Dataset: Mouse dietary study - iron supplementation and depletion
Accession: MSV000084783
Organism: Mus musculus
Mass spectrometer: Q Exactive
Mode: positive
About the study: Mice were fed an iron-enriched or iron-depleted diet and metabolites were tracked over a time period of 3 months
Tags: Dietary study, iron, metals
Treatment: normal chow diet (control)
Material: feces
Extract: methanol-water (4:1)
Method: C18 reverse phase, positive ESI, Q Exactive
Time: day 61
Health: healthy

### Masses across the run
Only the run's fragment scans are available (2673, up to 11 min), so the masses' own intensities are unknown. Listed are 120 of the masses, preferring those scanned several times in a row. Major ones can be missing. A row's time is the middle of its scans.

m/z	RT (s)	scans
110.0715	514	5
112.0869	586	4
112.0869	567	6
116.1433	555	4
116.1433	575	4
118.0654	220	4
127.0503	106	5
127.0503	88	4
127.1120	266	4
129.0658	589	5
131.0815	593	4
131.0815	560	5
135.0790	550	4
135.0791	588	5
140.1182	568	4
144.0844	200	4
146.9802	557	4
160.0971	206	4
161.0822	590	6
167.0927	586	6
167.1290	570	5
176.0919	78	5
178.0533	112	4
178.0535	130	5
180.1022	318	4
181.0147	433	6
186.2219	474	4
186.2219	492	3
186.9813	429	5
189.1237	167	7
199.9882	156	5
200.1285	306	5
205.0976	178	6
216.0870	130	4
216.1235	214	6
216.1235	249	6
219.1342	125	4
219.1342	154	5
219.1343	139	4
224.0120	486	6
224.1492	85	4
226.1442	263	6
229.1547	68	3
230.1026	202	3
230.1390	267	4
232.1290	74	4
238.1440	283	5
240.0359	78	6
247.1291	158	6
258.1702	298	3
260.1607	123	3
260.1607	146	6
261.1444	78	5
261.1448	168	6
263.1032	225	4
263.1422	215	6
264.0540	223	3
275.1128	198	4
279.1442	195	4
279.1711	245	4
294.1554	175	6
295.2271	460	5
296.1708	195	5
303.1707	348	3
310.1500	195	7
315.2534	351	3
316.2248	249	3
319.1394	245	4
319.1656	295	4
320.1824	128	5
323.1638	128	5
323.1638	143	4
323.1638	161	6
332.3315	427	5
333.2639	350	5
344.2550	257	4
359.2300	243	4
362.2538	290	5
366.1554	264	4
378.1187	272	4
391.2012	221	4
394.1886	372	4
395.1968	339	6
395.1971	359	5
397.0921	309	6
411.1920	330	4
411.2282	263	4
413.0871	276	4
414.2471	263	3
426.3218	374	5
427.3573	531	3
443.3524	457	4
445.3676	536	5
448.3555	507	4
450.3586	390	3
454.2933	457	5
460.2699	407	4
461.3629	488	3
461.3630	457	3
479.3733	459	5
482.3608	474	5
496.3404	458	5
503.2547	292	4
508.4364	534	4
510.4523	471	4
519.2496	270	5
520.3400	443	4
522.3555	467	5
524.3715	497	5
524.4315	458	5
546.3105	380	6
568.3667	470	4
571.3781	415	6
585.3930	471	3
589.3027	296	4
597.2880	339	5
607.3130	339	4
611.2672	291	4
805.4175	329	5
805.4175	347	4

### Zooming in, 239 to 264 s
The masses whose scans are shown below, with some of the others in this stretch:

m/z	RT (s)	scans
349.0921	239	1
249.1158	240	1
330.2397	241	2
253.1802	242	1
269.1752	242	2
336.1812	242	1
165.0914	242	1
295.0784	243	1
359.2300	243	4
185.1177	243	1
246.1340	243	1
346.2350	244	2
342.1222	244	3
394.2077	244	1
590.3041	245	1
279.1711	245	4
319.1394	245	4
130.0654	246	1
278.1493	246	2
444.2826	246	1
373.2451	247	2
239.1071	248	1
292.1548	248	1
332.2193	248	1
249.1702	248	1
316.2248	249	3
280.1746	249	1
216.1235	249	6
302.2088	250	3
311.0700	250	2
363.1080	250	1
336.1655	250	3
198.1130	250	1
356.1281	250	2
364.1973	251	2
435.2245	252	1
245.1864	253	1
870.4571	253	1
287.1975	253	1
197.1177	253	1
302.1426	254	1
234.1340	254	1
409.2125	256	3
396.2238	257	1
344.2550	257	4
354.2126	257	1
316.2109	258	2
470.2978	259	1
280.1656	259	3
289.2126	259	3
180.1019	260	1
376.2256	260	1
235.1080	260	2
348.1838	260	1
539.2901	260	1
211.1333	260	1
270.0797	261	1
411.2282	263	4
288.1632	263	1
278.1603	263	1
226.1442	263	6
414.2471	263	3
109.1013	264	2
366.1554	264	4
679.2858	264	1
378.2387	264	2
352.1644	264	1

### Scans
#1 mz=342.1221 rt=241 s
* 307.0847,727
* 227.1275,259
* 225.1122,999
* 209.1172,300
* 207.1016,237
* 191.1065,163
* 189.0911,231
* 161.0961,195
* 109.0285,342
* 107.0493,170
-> Best ion formula, uncertain: C12H24NO8S+. Some main peaks are unassigned, so the spectrum may be mixed.

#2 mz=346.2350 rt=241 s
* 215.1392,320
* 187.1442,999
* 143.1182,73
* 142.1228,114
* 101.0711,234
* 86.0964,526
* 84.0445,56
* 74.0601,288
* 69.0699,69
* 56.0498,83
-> Likely formula C16H31N3O5 ([M+H]+, ion C16H32N3O5+). (p = 0.99). Class: Polypeptides.
Candidates for C16H31N3O5 [M+H]+, with the chance of each: Thr-Ile-Ile, CCC(C)C(NC(=O)C(NC(=O)C(N)C(C)O)C(C)CC)C(=O)O 0.13 | Thr-Ile-Leu, CCC(C)C(NC(=O)C(N)C(C)O)C(=O)NC(CC(C)C)C(=O)O 0.07 | Thr-Leu-Ile, CCC(C)C(NC(=O)C(CC(C)C)NC(=O)C(N)C(C)O)C(=O)O 0.05 | not listed 0.75
Fragment ions: 56.0498: C3H6N+ | 69.0699: C5H9+ | 74.0601: C3H8NO+ | 84.0445: C4H6NO+ | 86.0964: C5H12N+ | 101.0711: C4H9N2O+ | 142.1228: C8H16NO+ | 143.1182: C7H15N2O+ | 187.1442: C9H19N2O2+ | 215.1392: C10H19N2O3+

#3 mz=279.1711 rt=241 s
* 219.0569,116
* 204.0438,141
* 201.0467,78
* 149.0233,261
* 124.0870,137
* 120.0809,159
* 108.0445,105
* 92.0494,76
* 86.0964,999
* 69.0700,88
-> Likely formula C15H22N2O3 ([M+H]+, ion C15H23N2O3+). (p = 0.95). Class: Carboxylic acids and derivatives.
Candidates for C15H22N2O3 [M+H]+, with the chance of each: H-Ile-Phe, CCC(C)C(N)C(=O)NC(Cc1ccccc1)C(=O)O 0.16 | H-Leu-Phe-OH, CC(C)CC(N)C(=O)NC(Cc1ccccc1)C(=O)O 0.12 | not listed 0.72
Fragment ions: 69.0700: C5H9+ | 86.0964: C5H12N+ | 92.0494: C6H6N+ | 108.0445: C6H6NO+ | 120.0809: C8H10N+ | 149.0233: C8H5O3+

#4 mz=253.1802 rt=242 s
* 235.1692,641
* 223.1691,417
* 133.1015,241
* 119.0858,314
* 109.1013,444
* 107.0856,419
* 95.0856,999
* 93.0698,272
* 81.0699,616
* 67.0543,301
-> Likely formula C15H24O3 ([M+H]+, ion C15H25O3+). (p = 0.86).
Fragment ions: 67.0543: C5H7+ | 81.0699: C6H9+ | 93.0698: C7H9+ | 95.0856: C7H11+ | 107.0856: C8H11+ | 109.1013: C8H13+ | 119.0858: C9H11+ | 133.1015: C10H13+ | 223.1691: C14H23O2+ | 235.1692: C15H23O2+

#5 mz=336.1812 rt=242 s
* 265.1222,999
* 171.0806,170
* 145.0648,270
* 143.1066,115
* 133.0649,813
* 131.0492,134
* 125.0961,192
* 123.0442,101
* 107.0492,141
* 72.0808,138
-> Likely formula C18H22O5 ([M+NH4]+, ion C18H26NO5+). (p = 0.95).
Fragment ions: 107.0492: C7H7O+ | 123.0442: C7H7O2+ | 125.0961: C8H13O+ | 131.0492: C9H7O+ | 133.0649: C9H9O+ | 143.1066: C8H15O2+ | 145.0648: C10H9O+ | 171.0806: C12H11O+ | 265.1222: C18H17O2+

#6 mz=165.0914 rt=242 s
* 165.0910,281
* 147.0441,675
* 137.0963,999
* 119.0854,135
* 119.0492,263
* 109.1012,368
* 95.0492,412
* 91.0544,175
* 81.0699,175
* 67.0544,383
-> The ion is C10H13O2+. May be an in-source fragment. (p = 1.00).
Fragment ions: 67.0544: C5H7+ | 81.0699: C6H9+ | 91.0544: C7H7+ | 95.0492: C6H7O+ | 109.1012: C8H13+ | 119.0492: C8H7O+ | 119.0854: C9H11+ | 137.0963: C9H13O+ | 165.0910: C10H13O2+ precursor

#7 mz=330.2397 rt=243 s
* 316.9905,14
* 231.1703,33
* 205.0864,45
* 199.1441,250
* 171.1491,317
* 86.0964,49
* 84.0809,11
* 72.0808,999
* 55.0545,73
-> Likely formula C16H31N3O4 ([M+H]+, ion C16H32N3O4+). (p = 0.99).
Candidates for C16H31N3O4 [M+H]+, with the chance of each: Val-Val-Leu, CC(C)CC(NC(=O)C(NC(=O)C(N)C(C)C)C(C)C)C(=O)O 0.29 | Val-Val-Ile, CCC(C)C(NC(=O)C(NC(=O)C(N)C(C)C)C(C)C)C(=O)O 0.18 | not listed 0.53
Fragment ions: 55.0545: C4H7+ | 72.0808: C4H10N+ | 86.0964: C5H12N+ | 171.1491: C9H19N2O+ | 199.1441: C10H19N2O2+

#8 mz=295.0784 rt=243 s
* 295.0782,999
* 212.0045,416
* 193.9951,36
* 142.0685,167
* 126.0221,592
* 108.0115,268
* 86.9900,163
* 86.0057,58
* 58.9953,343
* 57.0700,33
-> Likely formula C10H18N2O4S2 ([M+H]+, ion C10H19N2O4S2+). (p = 0.78). Class: Carboxylic acids and derivatives.
Candidates for C10H18N2O4S2 [M+H]+, with the chance of each: CCC(C)C1=NC(C(=O)NCCS(=O)(=O)O)CS1 0.48 | not listed 0.52
Fragment ions: 57.0700: C4H9+ | 58.9953: C2H3S+ | 86.0057: C3H4NS+ | 86.9900: C3H3OS+ | 108.0115: C2H6NO2S+ | 126.0221: C2H8NO3S+ | 142.0685: C7H12NS+ | 212.0045: C5H10NO4S2+ | 295.0782: C10H19N2O4S2+ precursor

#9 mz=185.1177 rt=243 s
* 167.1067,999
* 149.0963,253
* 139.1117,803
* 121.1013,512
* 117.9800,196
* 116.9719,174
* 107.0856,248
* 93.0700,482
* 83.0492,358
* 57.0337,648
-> The ion is C10H17O3+. (p = 0.99).
Fragment ions: 57.0337: C3H5O+ | 83.0492: C5H7O+ | 93.0700: C7H9+ | 107.0856: C8H11+ | 121.1013: C9H13+ | 139.1117: C9H15O+ | 149.0963: C10H13O+ | 167.1067: C10H15O2+

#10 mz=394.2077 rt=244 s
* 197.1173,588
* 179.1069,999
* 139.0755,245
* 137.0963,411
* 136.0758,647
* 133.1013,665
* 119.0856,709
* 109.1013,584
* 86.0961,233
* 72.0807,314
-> Best ion formula, uncertain: C17H32NO9+. (p = 0.61).
Fragment ions: 109.1013: C8H13+ | 119.0856: C9H11+ | 133.1013: C10H13+ | 137.0963: C9H13O+ | 139.0755: C8H11O2+ | 179.1069: C11H15O2+ | 197.1173: C11H17O3+

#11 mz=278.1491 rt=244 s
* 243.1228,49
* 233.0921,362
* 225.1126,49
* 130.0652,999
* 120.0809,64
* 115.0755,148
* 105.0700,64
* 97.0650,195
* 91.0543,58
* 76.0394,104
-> Likely formula C14H16N2O3 ([M+NH4]+, ion C14H20N3O3+). (p = 0.71).
Fragment ions: 76.0394: C2H6NO2+ | 91.0543: C7H7+ | 97.0650: C6H9O+ | 105.0700: C8H9+ | 115.0755: C6H11O2+ | 120.0809: C8H10N+ | 130.0652: C9H8N+ | 233.0921: C12H13N2O3+

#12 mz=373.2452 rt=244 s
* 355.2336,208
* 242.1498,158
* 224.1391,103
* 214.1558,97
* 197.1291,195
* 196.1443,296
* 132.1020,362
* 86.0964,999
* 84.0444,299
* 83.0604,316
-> Likely formula C17H32N4O5 ([M+H]+, ion C17H33N4O5+). (p = 0.99).
Candidates for C17H32N4O5 [M+H]+, with the chance of each: Gln-Ile-Leu, CCC(C)C(NC(=O)C(N)CCC(N)=O)C(=O)NC(CC(C)C)C(=O)O 0.08 | Gln-Leu-Ile, CCC(C)C(NC(=O)C(CC(C)C)NC(=O)C(N)CCC(N)=O)C(=O)O 0.05 | Gln-Leu-Leu, CC(C)CC(NC(=O)C(CC(C)C)NC(=O)C(N)CCC(N)=O)C(=O)O 0.05 | not listed 0.82
Fragment ions: 83.0604: C4H7N2+ | 84.0444: C4H6NO+ | 86.0964: C5H12N+ | 132.1020: C6H14NO2+ | 196.1443: C10H18N3O+ | 197.1291: C10H17N2O2+ | 214.1558: C10H20N3O2+ | 224.1391: C11H18N3O2+ | 242.1498: C11H20N3O3+ | 355.2336: C17H31N4O4+

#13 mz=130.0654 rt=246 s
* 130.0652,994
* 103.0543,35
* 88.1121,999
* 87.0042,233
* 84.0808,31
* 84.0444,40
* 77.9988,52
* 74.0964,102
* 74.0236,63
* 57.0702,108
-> Best ion formula, uncertain: C9H8N+. The call may need more than this one scan.

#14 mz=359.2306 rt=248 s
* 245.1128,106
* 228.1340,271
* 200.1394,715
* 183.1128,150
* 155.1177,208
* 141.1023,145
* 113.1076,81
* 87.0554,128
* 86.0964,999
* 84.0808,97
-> Tentatively Asn-Leu-Ile, CCC(C)C(NC(=O)C(CC(C)C)NC(=O)C(N)CC(N)=O)C(=O)O or a related isomer (C16H30N4O5, [M+H]+). (p = 0.52). Class: Polypeptides.
Fragment ions: 84.0808: C5H10N+ | 86.0964: C5H12N+ | 87.0554: C3H7N2O+ | 113.1076: C6H13N2+ | 141.1023: C7H13N2O+ | 155.1177: C8H15N2O+ | 183.1128: C9H15N2O2+ | 200.1394: C9H18N3O2+ | 228.1340: C10H18N3O3+ | 245.1128: C10H17N2O5+

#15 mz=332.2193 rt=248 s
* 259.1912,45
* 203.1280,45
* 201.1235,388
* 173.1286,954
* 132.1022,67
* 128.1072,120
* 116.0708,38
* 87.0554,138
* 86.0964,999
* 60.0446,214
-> Likely formula C15H29N3O5 ([M+H]+, ion C15H30N3O5+). (p = 0.98). Class: Carboxylic acids and derivatives.
Candidates for C15H29N3O5 [M+H]+, with the chance of each: Ser-Ile-Ile, CCC(C)C(NC(=O)C(NC(=O)C(N)CO)C(C)CC)C(=O)O 0.16 | Ser-Ile-Leu, CCC(C)C(NC(=O)C(N)CO)C(=O)NC(CC(C)C)C(=O)O 0.10 | Ser-Leu-Leu, CC(C)CC(NC(=O)C(CC(C)C)NC(=O)C(N)CO)C(=O)O 0.04 | Ser-Leu-Ile, CCC(C)C(NC(=O)C(CC(C)C)NC(=O)C(N)CO)C(=O)O 0.04 | not listed 0.66
Fragment ions: 60.0446: C2H6NO+ | 86.0964: C5H12N+ | 87.0554: C3H7N2O+ | 128.1072: C7H14NO+ | 132.1022: C6H14NO2+ | 173.1286: C8H17N2O2+ | 201.1235: C9H17N2O3+ | 259.1912: C14H27O4+

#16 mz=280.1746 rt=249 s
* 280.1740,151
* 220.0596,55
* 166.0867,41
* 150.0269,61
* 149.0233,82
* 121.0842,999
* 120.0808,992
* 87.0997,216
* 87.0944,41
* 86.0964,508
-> Best ion formula, uncertain: C15H23N2O3+. The selected precursor is its M+1 isotope peak. (p = 0.74)

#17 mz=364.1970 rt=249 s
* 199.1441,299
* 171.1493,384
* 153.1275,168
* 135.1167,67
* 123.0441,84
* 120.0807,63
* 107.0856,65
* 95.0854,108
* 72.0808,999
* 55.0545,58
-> Fragments with one fitting formula: 171.1493 C9H19N2O+, 153.1275 C10H17O+, 135.1167 C10H15+, 123.0441 C7H7O2+, 120.0807 C8H10N+, 107.0856 C8H11+, 95.0854 C7H11+, 72.0808 C4H10N+, 55.0545 C4H7+.

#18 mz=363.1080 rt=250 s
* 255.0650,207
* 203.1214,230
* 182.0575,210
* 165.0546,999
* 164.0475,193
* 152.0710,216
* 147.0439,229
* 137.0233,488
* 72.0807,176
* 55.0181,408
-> Likely formula C18H18O8 ([M+H]+, ion C18H19O8+). (p = 0.89).
Fragment ions: 55.0181: C3H3O+ | 137.0233: C7H5O3+ | 147.0439: C9H7O2+ | 164.0475: C9H8O3+• | 165.0546: C9H9O3+ | 182.0575: C9H10O4+• | 255.0650: C15H11O4+

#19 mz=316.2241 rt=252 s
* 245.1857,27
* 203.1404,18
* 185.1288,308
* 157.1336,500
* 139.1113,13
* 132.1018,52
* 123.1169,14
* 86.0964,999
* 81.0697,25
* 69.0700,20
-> Likely formula C15H29N3O4 ([M+H]+, ion C15H30N3O4+). (p = 0.81).
Fragment ions: 86.0964: C5H12N+ | 132.1018: C6H14NO2+ | 157.1336: C8H17N2O+ | 185.1288: C9H17N2O2+

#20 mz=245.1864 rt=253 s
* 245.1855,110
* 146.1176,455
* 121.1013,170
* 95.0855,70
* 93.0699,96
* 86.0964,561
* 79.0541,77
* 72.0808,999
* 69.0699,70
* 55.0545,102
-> Likely formula C12H24N2O3 ([M+H]+, ion C12H25N2O3+). (p = 0.99). Class: Carboxylic acids and derivatives.
Fragment ions: 55.0545: C4H7+ | 69.0699: C5H9+ | 72.0808: C4H10N+ | 79.0541: C6H7+ | 86.0964: C5H12N+ | 93.0699: C7H9+ | 95.0855: C7H11+ | 121.1013: C9H13+ | 146.1176: C7H16NO2+ | 245.1855: C12H25N2O3+ precursor

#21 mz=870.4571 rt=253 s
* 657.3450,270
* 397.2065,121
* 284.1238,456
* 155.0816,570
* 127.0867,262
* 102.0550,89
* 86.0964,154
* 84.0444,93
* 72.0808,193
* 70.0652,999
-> Likely formula C38H63N9O14 ([M+H]+, ion C38H64N9O14+). (p = 0.93).
Fragment ions: 70.0652: C4H8N+ | 72.0808: C4H10N+ | 84.0444: C4H6NO+ | 86.0964: C5H12N+ | 102.0550: C4H8NO2+ | 127.0867: C6H11N2O+ | 155.0816: C7H11N2O2+ | 284.1238: C12H18N3O5+ | 397.2065: C17H33O10+ | 657.3450: C29H49N6O11+

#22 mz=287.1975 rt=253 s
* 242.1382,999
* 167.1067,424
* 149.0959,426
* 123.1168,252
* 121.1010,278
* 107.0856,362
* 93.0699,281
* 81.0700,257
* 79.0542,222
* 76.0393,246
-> Fragments with one fitting formula: 149.0959 C10H13O+, 123.1168 C9H15+, 121.1010 C9H13+, 107.0856 C8H11+, 93.0699 C7H9+, 81.0700 C6H9+, 79.0542 C6H7+, 76.0393 C2H6NO2+. Candidate ion formulas, none certain: C14H27N2O4+ 0.31.

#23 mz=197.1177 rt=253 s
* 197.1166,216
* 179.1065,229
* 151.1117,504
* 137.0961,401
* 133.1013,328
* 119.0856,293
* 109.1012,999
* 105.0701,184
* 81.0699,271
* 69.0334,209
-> The ion is C11H17O3+. (p = 1.00).
Fragment ions: 69.0334: C4H5O+ | 81.0699: C6H9+ | 105.0701: C8H9+ | 109.1012: C8H13+ | 119.0856: C9H11+ | 133.1013: C10H13+ | 137.0961: C9H13O+ | 151.1117: C10H15O+ | 179.1065: C11H15O2+ | 197.1166: C11H17O3+ precursor

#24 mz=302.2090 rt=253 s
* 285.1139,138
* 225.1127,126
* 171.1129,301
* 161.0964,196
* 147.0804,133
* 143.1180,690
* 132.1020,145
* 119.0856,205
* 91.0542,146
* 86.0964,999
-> Likely formula C14H27N3O4 ([M+H]+, ion C14H28N3O4+). This scan alone may not settle the call. (p = 0.81).
Candidates for C14H27N3O4 [M+H]+, with the chance of each: Gly-Ile-Ile, CCC(C)C(NC(=O)C(NC(=O)CN)C(C)CC)C(=O)O 0.14 | Gly-Leu-Ile, CCC(C)C(NC(=O)C(CC(C)C)NC(=O)CN)C(=O)O 0.04 | Gly-Ile-Leu, CCC(C)C(NC(=O)CN)C(=O)NC(CC(C)C)C(=O)O 0.03 | not listed 0.79
Fragment ions: 86.0964: C5H12N+ | 91.0542: C7H7+ | 119.0856: C9H11+ | 132.1020: C6H14NO2+ | 143.1180: C7H15N2O+ | 147.0804: C10H11O+ | 161.0964: C11H13O+ | 171.1129: C8H15N2O2+

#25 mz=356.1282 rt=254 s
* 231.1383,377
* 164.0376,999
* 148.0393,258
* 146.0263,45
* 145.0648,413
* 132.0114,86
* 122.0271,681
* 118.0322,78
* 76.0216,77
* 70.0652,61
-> Fragments with one fitting formula: 70.0652 C4H8N+. Candidate ion formulas, none certain: C15H22N3O5S+ 0.27.

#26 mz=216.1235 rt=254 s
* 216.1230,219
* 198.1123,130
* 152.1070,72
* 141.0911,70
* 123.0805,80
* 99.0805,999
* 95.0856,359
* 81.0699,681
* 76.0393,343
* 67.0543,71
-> Likely formula C10H17NO4 ([M+H]+, ion C10H18NO4+). (p = 0.70). Class: Carboxylic acids and derivatives.
Candidates for C10H17NO4 [M+H]+, with the chance of each: CC1CCCC(CC(=O)NCC(=O)O)O1 (in silico) 0.09 | 2-[(2,4,5-trimethyloxolane-3-carbonyl)amino]acetic acid, CC1OC(C)C(C(=O)NCC(=O)O)C1C 0.03 | not listed 0.88
Fragment ions: 67.0543: C5H7+ | 76.0393: C2H6NO2+ | 81.0699: C6H9+ | 95.0856: C7H11+ | 99.0805: C6H11O+ | 123.0805: C8H11O+ | 141.0911: C8H13O2+ | 152.1070: C9H14NO+ | 198.1123: C10H16NO3+ | 216.1230: C10H18NO4+ precursor

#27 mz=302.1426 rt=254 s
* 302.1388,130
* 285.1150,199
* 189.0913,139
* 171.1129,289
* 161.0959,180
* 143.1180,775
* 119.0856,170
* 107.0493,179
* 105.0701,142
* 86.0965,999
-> Neutral losses: NH3 to 285.1150. Fragments with one fitting formula: 119.0856 C9H11+, 107.0493 C7H7O+, 105.0701 C8H9+, 86.0965 C5H12N+. Often a marker: 86.0965 (leucine or isoleucine immonium); isomers are possible.

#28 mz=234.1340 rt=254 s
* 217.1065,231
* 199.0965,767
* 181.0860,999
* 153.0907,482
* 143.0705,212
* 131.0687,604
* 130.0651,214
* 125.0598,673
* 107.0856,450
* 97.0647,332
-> The ion is C10H20NO5+. (p = 1.00).
Fragment ions: 97.0647: C6H9O+ | 107.0856: C8H11+ | 125.0598: C7H9O2+ | 143.0705: C7H11O3+ | 153.0907: C9H13O2+ | 181.0860: C10H13O3+ | 199.0965: C10H15O4+ | 217.1065: C10H17O5+

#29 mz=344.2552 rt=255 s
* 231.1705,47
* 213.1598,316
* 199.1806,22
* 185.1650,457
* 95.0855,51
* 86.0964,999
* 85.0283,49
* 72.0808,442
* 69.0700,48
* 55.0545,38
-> Likely formula C17H33N3O4 ([M+H]+, ion C17H34N3O4+). (p = 0.99). Class: Polypeptides.
Candidates for C17H33N3O4 [M+H]+, with the chance of each: Val-Ile-Ile, CCC(C)C(NC(=O)C(NC(=O)C(N)C(C)C)C(C)CC)C(=O)O 0.06 | Val-Ile-Leu, CCC(C)C(NC(=O)C(N)C(C)C)C(=O)NC(CC(C)C)C(=O)O 0.04 | Val-Leu-Ile, CCC(C)C(NC(=O)C(CC(C)C)NC(=O)C(N)C(C)C)C(=O)O 0.03 | not listed 0.87
Fragment ions: 69.0700: C5H9+ | 72.0808: C4H10N+ | 85.0283: C4H5O2+ | 86.0964: C5H12N+ | 95.0855: C7H11+ | 185.1650: C10H21N2O+ | 213.1598: C11H21N2O2+ | 231.1705: C11H23N2O3+

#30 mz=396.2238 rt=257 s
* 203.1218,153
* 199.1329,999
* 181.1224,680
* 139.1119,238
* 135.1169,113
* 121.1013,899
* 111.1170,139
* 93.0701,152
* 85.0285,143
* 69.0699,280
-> The ion is C17H34NO9+. (p = 0.99).
Fragment ions: 69.0699: C5H9+ | 85.0285: C4H5O2+ | 93.0701: C7H9+ | 111.1170: C8H15+ | 121.1013: C9H13+ | 135.1169: C10H15+ | 139.1119: C9H15O+ | 181.1224: C11H17O2+ | 199.1329: C11H19O3+

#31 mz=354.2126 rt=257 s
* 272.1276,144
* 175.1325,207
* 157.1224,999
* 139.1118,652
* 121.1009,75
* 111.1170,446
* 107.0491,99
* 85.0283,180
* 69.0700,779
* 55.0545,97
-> Likely formula C15H28O8 ([M+NH4]+, ion C15H32NO8+). (p = 0.97). Class: Fatty Acyls.
Fragment ions: 55.0545: C4H7+ | 69.0700: C5H9+ | 85.0283: C4H5O2+ | 107.0491: C7H7O+ | 111.1170: C8H15+ | 121.1009: C9H13+ | 139.1118: C9H15O+ | 157.1224: C9H17O2+ | 175.1325: C9H19O3+

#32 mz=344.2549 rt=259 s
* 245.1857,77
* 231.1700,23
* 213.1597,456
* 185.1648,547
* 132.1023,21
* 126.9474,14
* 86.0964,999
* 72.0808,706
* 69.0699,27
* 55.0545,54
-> Likely formula C17H33N3O4 ([M+H]+, ion C17H34N3O4+). (p = 0.99). Class: Polypeptides.
Candidates for C17H33N3O4 [M+H]+, with the chance of each: Val-Ile-Ile, CCC(C)C(NC(=O)C(NC(=O)C(N)C(C)C)C(C)CC)C(=O)O 0.06 | Val-Ile-Leu, CCC(C)C(NC(=O)C(N)C(C)C)C(=O)NC(CC(C)C)C(=O)O 0.04 | Val-Leu-Ile, CCC(C)C(NC(=O)C(CC(C)C)NC(=O)C(N)C(C)C)C(=O)O 0.03 | not listed 0.87
Fragment ions: 55.0545: C4H7+ | 72.0808: C4H10N+ | 86.0964: C5H12N+ | 185.1648: C10H21N2O+ | 213.1597: C11H21N2O2+ | 245.1857: C12H25N2O3+

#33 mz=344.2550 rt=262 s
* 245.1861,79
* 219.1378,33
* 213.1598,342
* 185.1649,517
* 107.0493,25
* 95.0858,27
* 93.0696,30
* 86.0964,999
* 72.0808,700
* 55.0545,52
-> Likely formula C17H33N3O4 ([M+H]+, ion C17H34N3O4+). (p = 0.98). Class: Polypeptides.
Candidates for C17H33N3O4 [M+H]+, with the chance of each: Val-Ile-Ile, CCC(C)C(NC(=O)C(NC(=O)C(N)C(C)C)C(C)CC)C(=O)O 0.06 | Val-Ile-Leu, CCC(C)C(NC(=O)C(N)C(C)C)C(=O)NC(CC(C)C)C(=O)O 0.04 | Val-Leu-Ile, CCC(C)C(NC(=O)C(CC(C)C)NC(=O)C(N)C(C)C)C(=O)O 0.03 | not listed 0.87
Fragment ions: 55.0545: C4H7+ | 72.0808: C4H10N+ | 86.0964: C5H12N+ | 185.1649: C10H21N2O+ | 213.1598: C11H21N2O2+ | 245.1861: C12H25N2O3+

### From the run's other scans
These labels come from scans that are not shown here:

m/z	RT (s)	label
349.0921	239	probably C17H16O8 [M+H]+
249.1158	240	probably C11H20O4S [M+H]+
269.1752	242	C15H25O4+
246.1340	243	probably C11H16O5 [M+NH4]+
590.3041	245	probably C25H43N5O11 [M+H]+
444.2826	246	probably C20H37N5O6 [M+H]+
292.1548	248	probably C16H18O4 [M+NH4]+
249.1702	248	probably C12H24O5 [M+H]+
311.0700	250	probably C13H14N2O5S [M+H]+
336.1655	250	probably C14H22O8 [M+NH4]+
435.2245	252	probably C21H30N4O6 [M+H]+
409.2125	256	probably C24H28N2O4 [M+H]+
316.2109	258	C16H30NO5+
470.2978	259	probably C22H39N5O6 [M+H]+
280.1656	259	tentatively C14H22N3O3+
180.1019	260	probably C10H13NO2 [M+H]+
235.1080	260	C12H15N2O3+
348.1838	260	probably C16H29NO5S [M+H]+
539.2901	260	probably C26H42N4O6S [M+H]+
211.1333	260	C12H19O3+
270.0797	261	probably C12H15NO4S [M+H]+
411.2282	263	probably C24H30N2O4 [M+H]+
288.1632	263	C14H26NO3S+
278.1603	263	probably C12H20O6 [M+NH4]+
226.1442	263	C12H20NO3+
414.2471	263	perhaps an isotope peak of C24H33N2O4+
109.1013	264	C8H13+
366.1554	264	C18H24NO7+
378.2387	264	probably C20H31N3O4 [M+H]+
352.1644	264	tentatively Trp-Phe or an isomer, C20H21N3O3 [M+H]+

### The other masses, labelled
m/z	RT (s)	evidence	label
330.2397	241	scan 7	probably C16H31N3O4 [M+H]+
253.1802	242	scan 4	probably C15H24O3 [M+H]+
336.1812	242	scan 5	probably C18H22O5 [M+NH4]+
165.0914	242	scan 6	C10H13O2+
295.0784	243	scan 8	probably C10H18N2O4S2 [M+H]+
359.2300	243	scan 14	tentatively Asn-Leu-Ile or an isomer, C16H30N4O5 [M+H]+
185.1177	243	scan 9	C10H17O3+
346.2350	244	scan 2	probably C16H31N3O5 [M+H]+
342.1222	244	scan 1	tentatively C12H24NO8S+ (the spectrum may be mixed)
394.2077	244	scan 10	tentatively C17H32NO9+
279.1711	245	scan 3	probably C15H22N2O3 [M+H]+
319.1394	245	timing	probably [M+H]+ of the molecule that gives 336.1655 (C14H22O8)
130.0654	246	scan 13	tentatively C9H8N+
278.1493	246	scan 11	probably C14H16N2O3 [M+NH4]+
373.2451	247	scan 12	probably C17H32N4O5 [M+H]+
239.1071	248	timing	probably [M+H-2H2O]+ of the molecule that gives 292.1548 (C16H18O4)
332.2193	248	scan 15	probably C15H29N3O5 [M+H]+
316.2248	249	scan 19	probably C15H29N3O4 [M+H]+
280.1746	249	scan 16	perhaps an isotope peak of C15H23N2O3+
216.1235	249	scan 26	probably C10H17NO4 [M+H]+
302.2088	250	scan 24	probably C14H27N3O4 [M+H]+
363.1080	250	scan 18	probably C18H18O8 [M+H]+
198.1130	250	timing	probably [M+H-H2O]+ of the molecule that gives 216.1235 (C10H17NO4)
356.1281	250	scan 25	no label
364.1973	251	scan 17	no label
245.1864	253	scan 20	probably C12H24N2O3 [M+H]+
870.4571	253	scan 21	probably C38H63N9O14 [M+H]+
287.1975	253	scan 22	no label
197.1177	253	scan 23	C11H17O3+
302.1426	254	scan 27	no label
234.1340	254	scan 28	C10H20NO5+
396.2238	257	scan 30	C17H34NO9+
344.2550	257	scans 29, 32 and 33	probably C17H33N3O4 [M+H]+
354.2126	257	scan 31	probably C15H28O8 [M+NH4]+
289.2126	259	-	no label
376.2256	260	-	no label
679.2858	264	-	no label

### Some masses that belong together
- At 248 s, 2 masses probably come from one molecule, C16H18O4: 292.1548 [M+NH4]+ and 239.1071 [M+H-2H2O]+.
- At 249 s, 2 masses probably come from one molecule, C10H17NO4: 216.1235 [M+H]+ and 198.1130 [M+H-H2O]+.
- At 250 s, 2 masses probably come from one molecule, C14H22O8: 336.1655 [M+NH4]+ and 319.1394 [M+H]+.